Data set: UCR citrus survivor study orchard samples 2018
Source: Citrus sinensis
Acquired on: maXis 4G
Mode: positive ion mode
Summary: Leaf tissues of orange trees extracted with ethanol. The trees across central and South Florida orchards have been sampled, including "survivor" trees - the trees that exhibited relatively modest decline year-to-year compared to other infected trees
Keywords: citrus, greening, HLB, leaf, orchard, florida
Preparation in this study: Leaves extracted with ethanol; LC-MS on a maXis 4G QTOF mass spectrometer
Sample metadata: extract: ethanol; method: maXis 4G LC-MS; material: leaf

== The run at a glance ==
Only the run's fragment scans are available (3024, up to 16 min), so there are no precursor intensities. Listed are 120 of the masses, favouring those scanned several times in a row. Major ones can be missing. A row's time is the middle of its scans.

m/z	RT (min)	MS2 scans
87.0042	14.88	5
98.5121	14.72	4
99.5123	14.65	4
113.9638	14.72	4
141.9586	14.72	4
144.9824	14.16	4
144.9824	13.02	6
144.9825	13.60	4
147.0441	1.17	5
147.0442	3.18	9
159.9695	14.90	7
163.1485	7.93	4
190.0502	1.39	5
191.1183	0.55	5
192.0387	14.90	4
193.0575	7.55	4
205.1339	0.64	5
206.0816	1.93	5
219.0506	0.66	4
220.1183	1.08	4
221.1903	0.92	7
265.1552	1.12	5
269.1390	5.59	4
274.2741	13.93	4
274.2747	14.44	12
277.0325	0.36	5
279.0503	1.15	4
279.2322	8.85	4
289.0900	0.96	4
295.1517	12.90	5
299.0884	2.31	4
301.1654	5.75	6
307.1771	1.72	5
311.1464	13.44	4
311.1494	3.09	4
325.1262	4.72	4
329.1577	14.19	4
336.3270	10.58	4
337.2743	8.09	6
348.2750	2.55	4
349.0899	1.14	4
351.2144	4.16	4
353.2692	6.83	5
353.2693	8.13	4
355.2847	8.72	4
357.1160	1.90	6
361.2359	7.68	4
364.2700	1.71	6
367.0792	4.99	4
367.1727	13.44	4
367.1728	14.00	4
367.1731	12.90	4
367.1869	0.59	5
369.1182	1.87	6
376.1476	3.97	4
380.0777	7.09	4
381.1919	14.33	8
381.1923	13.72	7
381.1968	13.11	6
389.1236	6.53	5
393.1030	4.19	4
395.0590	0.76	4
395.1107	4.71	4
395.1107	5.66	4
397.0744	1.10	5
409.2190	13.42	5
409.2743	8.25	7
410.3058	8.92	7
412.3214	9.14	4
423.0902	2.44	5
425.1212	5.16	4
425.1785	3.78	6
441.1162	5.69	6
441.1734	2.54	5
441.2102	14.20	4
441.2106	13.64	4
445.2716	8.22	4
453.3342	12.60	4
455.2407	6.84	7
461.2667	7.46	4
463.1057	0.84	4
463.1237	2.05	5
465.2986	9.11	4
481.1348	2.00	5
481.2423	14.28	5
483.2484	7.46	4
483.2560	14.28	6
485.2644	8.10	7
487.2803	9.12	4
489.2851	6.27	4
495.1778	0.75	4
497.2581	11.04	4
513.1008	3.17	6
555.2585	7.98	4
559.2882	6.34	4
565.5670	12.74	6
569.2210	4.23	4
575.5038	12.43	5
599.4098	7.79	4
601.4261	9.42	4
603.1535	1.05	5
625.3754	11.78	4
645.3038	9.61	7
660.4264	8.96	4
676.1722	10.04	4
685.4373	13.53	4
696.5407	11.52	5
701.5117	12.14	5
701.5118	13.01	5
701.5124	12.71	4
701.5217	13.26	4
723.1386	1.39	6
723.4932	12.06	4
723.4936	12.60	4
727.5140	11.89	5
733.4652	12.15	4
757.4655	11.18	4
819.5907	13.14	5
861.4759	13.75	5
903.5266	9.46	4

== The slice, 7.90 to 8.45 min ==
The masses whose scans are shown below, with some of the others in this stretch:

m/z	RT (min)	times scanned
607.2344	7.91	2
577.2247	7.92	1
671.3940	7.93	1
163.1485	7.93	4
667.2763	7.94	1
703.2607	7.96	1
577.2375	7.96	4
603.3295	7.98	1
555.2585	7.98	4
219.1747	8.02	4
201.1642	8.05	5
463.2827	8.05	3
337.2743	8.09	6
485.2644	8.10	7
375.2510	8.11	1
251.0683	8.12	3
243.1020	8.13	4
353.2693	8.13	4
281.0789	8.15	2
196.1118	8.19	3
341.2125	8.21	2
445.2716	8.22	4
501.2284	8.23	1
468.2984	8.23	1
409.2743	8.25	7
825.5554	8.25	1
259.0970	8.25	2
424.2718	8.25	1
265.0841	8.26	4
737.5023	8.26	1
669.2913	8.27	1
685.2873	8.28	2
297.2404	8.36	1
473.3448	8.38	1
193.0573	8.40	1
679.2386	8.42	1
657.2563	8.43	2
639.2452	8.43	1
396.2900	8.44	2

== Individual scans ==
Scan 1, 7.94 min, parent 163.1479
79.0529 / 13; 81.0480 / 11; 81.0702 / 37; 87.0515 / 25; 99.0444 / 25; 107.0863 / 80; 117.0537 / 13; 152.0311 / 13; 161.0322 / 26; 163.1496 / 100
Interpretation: The ion is C12H19+. A better scan would help confirm this.
Peaks: 81.0702 C6H9+; 107.0863 C8H11+; 163.1496 C12H19+ (precursor)

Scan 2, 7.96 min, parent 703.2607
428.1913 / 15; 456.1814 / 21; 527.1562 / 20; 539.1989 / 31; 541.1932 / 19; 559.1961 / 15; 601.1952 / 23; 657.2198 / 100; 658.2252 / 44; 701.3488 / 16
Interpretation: Mass differences fit C2H6O to 657.2198. Formula: undetermined. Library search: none.

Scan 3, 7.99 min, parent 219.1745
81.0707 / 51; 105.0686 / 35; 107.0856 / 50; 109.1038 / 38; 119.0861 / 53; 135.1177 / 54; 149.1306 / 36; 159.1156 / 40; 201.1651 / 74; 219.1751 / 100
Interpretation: The ion is C15H23O+.

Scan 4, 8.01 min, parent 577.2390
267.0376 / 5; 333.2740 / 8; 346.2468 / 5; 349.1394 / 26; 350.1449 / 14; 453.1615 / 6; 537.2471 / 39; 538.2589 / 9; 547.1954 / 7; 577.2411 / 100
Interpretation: Formula: undetermined. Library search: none.

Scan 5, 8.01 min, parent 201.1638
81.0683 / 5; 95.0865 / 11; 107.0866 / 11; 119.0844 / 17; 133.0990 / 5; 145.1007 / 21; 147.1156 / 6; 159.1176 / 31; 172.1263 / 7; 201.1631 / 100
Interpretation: The ion is C15H21+.

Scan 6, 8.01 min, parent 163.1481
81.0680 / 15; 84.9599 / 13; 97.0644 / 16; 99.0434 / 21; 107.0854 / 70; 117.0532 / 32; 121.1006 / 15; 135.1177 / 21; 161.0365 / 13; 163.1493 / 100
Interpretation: Ion formula probably C12H19+.

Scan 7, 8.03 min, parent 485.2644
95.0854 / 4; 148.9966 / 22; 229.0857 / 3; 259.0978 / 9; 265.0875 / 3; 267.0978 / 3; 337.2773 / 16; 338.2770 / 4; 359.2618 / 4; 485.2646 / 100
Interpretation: [M+Na]+ of C23H43O7P; probably CCCCCC=CCC=CCCCCCCCC(=O)OCC(O)COP(=O)(O)OCC or a near isomer.

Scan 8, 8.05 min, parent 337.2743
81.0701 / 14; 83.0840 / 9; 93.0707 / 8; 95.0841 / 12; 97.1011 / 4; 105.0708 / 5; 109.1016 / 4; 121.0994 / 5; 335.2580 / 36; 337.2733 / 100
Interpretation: The ion is C21H37O3+. Possibly formed in the source.

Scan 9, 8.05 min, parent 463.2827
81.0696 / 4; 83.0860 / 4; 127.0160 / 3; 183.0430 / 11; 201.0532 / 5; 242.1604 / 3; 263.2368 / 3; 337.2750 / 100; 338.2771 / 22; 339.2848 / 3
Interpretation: Elutes with scan 7, and the two masses fit one molecule, C23H43O7P, as [M+Na]+ there and [M+H]+ here. The ion is then C23H44O7P+.

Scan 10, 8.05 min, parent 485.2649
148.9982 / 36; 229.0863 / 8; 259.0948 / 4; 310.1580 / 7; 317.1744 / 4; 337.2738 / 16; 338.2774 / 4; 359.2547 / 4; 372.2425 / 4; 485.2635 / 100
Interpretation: C23H43NaO7P+; most likely C23H43O7P as [M+Na]+. No structure assigned.
Candidates for C23H43O7P [M+Na]+, with the chance of each: CCCCCC=CCC=CCCCCCCCC(=O)OCC(O)COP(=O)(O)OCC: 23%; CCCCCC=CCC=CCCCCCCCC(=O)OCC(O)COP(=O)(OC)OC (in silico): 9%; none of these: 68%
Peaks: 148.9982 C2H7NaO4P+; 229.0863 C14H13O3+; 337.2738 C21H37O3+; 359.2547 C21H36NaO3+; 485.2635 C23H43NaO7P+ (precursor)

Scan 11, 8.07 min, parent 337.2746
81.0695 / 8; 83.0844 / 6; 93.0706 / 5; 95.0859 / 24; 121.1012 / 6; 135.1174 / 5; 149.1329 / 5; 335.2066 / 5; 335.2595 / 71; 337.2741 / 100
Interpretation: The ion is C21H37O3+. Possibly formed in the source.

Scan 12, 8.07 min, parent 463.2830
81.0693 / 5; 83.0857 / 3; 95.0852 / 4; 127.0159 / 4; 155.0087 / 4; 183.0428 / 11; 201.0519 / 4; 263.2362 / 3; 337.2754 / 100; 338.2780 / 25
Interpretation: Elutes with scan 7, and the two masses fit one molecule, C23H43O7P, as [M+Na]+ there and [M+H]+ here. That would make the ion C23H44O7P+.

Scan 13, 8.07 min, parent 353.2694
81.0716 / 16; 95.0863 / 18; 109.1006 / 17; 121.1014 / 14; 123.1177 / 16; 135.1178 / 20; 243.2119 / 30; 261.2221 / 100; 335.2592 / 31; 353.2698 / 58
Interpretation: C21H37O4+; most likely C21H36O4 as [M+H]+. No structure assigned.
Peaks: 95.0863 C7H11+; 109.1006 C8H13+; 121.1014 C9H13+; 123.1177 C9H15+; 135.1178 C10H15+; 261.2221 C18H29O+; 335.2592 C21H35O3+; 353.2698 C21H37O4+ (precursor)

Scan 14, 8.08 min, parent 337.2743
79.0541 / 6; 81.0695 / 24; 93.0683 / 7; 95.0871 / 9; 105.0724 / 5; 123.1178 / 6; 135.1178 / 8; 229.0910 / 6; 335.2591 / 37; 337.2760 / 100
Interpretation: Tentative formulas, best first: C21H37O3+, score 0.87. If C21H37O3+: fragments: 135.1178 C10H15+, 123.1178 C9H15+, 81.0695 C6H9+, 79.0541 C6H7+. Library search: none.

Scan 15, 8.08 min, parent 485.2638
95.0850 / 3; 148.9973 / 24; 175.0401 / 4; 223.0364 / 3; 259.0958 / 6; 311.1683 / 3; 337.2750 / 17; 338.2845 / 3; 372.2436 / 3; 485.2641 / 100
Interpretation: [M+Na]+ of C23H43O7P; a weak lead is CCCCCC=CCC=CCCCCCCCC(=O)OCC(O)COP(=O)(O)OCC or something close to it.

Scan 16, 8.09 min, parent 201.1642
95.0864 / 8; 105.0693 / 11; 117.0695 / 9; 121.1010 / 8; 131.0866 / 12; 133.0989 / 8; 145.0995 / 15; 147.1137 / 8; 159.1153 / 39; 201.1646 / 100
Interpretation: The ion is C15H21+.

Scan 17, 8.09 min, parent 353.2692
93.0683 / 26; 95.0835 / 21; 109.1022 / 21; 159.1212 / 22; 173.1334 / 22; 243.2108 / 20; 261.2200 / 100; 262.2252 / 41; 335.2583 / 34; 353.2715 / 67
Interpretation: Mass differences fit H2O to 335.2583. Formula: undetermined. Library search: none.

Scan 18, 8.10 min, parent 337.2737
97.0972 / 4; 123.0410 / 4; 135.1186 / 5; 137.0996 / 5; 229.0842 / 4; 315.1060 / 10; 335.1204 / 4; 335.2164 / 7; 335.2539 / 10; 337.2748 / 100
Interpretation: Ion formula probably C21H37O3+. Possibly formed in the source.

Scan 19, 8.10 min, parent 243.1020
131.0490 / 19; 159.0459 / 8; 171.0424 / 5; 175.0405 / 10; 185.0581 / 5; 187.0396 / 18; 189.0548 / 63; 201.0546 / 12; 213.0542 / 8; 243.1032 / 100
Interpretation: Mass differences fit C3H6 to 201.0546, C4H8 to 187.0396. Tentative formulas, best first: C15H15O3+, score 0.92. If C15H15O3+: fragment formulas: 213.0542 C13H9O3+, 201.0546 C12H9O3+, 189.0548 C11H9O3+, 187.0396 C11H7O3+, 131.0490 C9H7O+. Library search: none.

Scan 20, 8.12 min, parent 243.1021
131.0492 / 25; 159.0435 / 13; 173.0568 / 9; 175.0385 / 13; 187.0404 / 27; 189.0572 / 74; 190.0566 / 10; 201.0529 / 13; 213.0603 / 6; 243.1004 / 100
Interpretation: The ion is C15H15O3+. A better scan would help confirm this.

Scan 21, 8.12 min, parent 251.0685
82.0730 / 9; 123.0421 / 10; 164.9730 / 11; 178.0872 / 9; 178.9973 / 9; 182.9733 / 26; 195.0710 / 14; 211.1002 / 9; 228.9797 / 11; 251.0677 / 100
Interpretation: Formula: undetermined. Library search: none.

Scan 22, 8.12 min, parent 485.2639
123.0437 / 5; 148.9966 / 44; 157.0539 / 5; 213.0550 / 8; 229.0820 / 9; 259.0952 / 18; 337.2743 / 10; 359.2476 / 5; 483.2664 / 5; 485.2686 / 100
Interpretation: Low-mass fragments fit 123.0437 C7H7O2+. Formula: undetermined. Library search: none.

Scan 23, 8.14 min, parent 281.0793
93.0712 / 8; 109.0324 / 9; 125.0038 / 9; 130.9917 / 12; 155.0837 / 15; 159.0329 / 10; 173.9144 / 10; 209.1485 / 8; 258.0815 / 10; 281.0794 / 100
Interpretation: Ion formula probably C15H14NaO4+. A better scan would help confirm this.

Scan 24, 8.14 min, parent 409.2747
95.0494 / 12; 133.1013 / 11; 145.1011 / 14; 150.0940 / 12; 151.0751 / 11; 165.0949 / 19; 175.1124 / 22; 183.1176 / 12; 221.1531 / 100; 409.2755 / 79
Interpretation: The ion is C27H37O3+.
Peaks: 95.0494 C6H7O+; 133.1013 C10H13+; 145.1011 C11H13+; 151.0751 C9H11O2+; 175.1124 C12H15O+; 183.1176 C14H15+; 221.1531 C14H21O2+; 409.2755 C27H37O3+ (precursor)

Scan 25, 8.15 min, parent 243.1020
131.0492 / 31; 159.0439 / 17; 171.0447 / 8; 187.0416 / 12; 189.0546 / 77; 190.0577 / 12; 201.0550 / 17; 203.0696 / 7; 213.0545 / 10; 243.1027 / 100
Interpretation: The ion is C15H15O3+.
Peaks: 131.0492 C9H7O+; 159.0439 C10H7O2+; 171.0447 C11H7O2+; 189.0546 C11H9O3+; 201.0550 C12H9O3+; 203.0696 C12H11O3+; 213.0545 C13H9O3+; 243.1027 C15H15O3+ (precursor)

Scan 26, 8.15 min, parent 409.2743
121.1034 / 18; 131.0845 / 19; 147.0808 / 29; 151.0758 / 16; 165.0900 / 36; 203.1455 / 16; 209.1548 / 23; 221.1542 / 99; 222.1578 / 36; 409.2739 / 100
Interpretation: Ion formula probably C27H37O3+. A better scan would help confirm this.
Peaks: 147.0808 C10H11O+; 151.0758 C9H11O2+; 165.0900 C10H13O2+; 221.1542 C14H21O2+; 409.2739 C27H37O3+ (precursor)

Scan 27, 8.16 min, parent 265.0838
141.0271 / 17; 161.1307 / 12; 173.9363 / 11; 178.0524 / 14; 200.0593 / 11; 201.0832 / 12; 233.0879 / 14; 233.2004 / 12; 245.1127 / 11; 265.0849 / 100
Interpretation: The ion is C15H14NaO3+. This ion alone may not settle the call.

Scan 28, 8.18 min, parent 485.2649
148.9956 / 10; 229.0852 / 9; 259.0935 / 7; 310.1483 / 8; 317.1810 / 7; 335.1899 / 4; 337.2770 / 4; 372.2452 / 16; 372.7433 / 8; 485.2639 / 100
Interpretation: Ion formula probably C23H43NaO7P+. A better scan would help confirm this.

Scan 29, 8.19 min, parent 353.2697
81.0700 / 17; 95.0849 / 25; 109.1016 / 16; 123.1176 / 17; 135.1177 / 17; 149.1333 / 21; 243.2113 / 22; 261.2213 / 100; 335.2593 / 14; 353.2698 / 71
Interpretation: C21H37O4+; most likely C21H36O4 as [M+H]+. No structure assigned. Class: Fatty Acyls.
Peaks: 81.0700 C6H9+; 95.0849 C7H11+; 109.1016 C8H13+; 123.1176 C9H15+; 135.1177 C10H15+; 149.1333 C11H17+; 243.2113 C18H27+; 261.2213 C18H29O+; 335.2593 C21H35O3+; 353.2698 C21H37O4+ (precursor)

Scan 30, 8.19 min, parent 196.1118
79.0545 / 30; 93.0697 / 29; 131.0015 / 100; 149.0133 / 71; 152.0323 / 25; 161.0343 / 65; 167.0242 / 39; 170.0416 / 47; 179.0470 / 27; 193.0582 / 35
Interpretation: Low-mass fragments fit 79.0545 C6H7+. Formula: undetermined. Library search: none.

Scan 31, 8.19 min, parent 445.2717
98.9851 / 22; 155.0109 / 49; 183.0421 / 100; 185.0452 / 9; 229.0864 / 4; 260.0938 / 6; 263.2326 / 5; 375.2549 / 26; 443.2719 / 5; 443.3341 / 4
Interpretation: Ion formula probably C23H42O6P+.
Candidates, with the chance of each: CCCCCC=CCC=CCCCCCCCC(=O)OCC(O)COP(=O)(O)OCC as [M+H-H2O]+: 15%; 1-O-(geranylgeranyl)glycerol 3-phosphate, CC(C)=CCCC(C)=CCCC(C)=CCCC(C)=CCOCC(O)COP(=O)(O)O as [M+H]+: 11%; none of these: 74%
Peaks: 98.9851 H4O4P+; 155.0109 C3H8O5P+; 183.0421 C5H12O5P+; 229.0864 C14H13O3+

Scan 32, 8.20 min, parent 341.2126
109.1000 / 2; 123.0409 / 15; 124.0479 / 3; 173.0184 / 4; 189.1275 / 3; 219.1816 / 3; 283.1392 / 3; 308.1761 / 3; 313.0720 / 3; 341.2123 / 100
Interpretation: Ion formula probably C22H29O3+. A better scan would help confirm this.

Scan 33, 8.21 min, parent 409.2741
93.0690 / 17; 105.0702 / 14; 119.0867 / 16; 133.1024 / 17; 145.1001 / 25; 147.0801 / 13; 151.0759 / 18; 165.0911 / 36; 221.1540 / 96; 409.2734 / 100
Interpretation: The ion is C27H37O3+. A better scan would help confirm this.
Peaks: 93.0690 C7H9+; 105.0702 C8H9+; 147.0801 C10H11O+; 151.0759 C9H11O2+; 165.0911 C10H13O2+; 221.1540 C14H21O2+; 409.2734 C27H37O3+ (precursor)

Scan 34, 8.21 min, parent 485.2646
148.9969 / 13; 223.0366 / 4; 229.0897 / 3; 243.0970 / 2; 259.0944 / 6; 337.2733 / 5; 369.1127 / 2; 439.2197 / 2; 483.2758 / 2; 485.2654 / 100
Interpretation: [M+Na]+ of C23H43O7P; probably CCCCCC=CCC=CCCCCCCCC(=O)OCC(O)COP(=O)(O)OCC or a near isomer.
Peaks: 148.9969 C2H7NaO4P+; 337.2733 C21H37O3+; 485.2654 C23H43NaO7P+ (precursor)

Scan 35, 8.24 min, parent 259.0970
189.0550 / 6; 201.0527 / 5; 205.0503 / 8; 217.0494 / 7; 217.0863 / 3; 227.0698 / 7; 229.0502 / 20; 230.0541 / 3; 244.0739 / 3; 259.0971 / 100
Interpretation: C15H15O4+; most likely C15H14O4 as [M+H]+. No structure assigned. Class: Coumarins and derivatives.
Candidates for C15H14O4 [M+H]+, with the chance of each: Xanthoxyletin, COc1c2c(cc3oc(=O)ccc13)OC(C)(C)C=C2: 24%; 5-Methoxyseselin, COc1cc2c(c3oc(=O)ccc13)C=CC(C)(C)O2: 7%; none of these: 69%
Peaks: 189.0550 C11H9O3+; 205.0503 C11H9O4+; 217.0494 C12H9O4+; 217.0863 C13H13O3+; 227.0698 C14H11O3+; 229.0502 C13H9O4+; 244.0739 C14H12O4+•; 259.0971 C15H15O4+ (precursor)

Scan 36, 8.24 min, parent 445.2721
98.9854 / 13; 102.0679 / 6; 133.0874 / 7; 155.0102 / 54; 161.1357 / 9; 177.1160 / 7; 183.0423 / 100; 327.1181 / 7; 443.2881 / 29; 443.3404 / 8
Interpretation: Tentative formulas, best first: C23H42O6P+, score 0.15. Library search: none.

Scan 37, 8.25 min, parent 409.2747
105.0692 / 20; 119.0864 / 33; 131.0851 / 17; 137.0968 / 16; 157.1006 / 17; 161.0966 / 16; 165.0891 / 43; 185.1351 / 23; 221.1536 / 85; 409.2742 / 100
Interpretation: Ion formula probably C27H37O3+.

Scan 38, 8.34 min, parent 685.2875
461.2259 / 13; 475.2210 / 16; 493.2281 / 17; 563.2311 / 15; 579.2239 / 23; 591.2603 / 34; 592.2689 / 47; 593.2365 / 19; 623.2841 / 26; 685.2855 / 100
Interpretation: Tentative formulas, best first: C37H41N4O9+, score 0.12. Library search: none.

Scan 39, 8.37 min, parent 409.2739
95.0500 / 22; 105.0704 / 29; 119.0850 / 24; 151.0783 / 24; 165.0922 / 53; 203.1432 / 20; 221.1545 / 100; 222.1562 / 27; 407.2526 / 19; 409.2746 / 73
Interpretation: The ion is C27H37O3+.
Candidates for C27H36O3 [M+H]+, with the chance of each: Quingestanol acetate, C#CC1(OC(C)=O)CCC2C3CC=C4C=C(OC5CCCC5)CCC4C3CCC21C: 47%; none of these: 53%
Peaks: 95.0500 C6H7O+; 105.0704 C8H9+; 119.0850 C9H11+; 203.1432 C14H19O+; 221.1545 C14H21O2+; 409.2746 C27H37O3+ (precursor)

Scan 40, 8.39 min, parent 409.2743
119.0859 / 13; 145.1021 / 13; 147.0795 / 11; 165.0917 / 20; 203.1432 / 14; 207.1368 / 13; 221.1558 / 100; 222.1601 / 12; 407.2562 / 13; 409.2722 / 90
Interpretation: Ion formula probably C27H37O3+. A better scan would help confirm this.

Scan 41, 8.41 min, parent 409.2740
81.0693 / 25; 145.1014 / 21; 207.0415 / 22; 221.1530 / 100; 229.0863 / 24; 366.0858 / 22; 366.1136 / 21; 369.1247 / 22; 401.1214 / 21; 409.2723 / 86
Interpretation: The ion is C27H37O3+. Some main peaks are unassigned, so the spectrum may be mixed.

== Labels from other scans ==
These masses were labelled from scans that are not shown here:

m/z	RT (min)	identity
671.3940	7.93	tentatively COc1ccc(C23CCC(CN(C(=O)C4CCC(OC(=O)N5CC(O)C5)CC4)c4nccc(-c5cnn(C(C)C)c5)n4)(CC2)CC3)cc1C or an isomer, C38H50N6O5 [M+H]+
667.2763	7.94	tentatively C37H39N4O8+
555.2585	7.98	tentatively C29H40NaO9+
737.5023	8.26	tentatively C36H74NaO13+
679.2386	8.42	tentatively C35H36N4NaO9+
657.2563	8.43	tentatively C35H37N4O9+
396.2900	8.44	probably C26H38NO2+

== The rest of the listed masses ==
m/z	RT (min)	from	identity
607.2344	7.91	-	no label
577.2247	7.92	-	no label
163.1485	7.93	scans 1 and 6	probably C12H19+
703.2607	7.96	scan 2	no label
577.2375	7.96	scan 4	no label
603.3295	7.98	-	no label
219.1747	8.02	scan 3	probably C15H23O+
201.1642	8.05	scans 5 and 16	probably C15H21+
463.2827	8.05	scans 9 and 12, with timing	probably [M+H]+ of the molecule that gives 485.2644 (likely CCCCCC=CCC=CCCCCCCCC(=O)OCC(O)COP(=O)(O)OCC or an isomer)
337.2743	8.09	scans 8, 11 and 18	probably C21H37O3+
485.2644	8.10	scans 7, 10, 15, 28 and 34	likely CCCCCC=CCC=CCCCCCCCC(=O)OCC(O)COP(=O)(O)OCC or an isomer, C23H43O7P [M+Na]+
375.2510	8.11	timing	probably [M+Na]+ of the molecule that gives 353.2693 (C21H36O4)
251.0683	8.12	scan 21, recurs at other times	no label (perhaps background, or a peak's tail)
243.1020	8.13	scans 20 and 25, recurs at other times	probably C15H15O3+ (perhaps background, or a peak's tail)
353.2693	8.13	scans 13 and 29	probably C21H36O4 [M+H]+
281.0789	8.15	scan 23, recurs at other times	tentatively C15H14NaO4+ (perhaps background, or a peak's tail)
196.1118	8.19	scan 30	no label
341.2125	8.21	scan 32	tentatively C22H29O3+
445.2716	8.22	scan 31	tentatively C23H42O6P+
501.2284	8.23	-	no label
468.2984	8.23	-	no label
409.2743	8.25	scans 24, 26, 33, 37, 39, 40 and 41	C27H37O3+
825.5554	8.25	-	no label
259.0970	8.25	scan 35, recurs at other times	probably C15H14O4 [M+H]+ (perhaps background, or a peak's tail)
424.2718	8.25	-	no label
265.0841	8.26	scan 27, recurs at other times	probably C15H14NaO3+ (perhaps background, or a peak's tail)
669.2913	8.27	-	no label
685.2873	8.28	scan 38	no label
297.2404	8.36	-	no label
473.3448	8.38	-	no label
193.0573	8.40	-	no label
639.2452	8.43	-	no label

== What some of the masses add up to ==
- At 8.10 min, 2 masses probably come from one molecule, likely CCCCCC=CCC=CCCCCCCCC(=O)OCC(O)COP(=O)(O)OCC or an isomer (C23H43O7P): 485.2644 [M+Na]+ and 463.2827 [M+H]+.
- At 8.13 min, 2 masses probably come from one molecule, C21H36O4: 353.2693 [M+H]+ and 375.2510 [M+Na]+.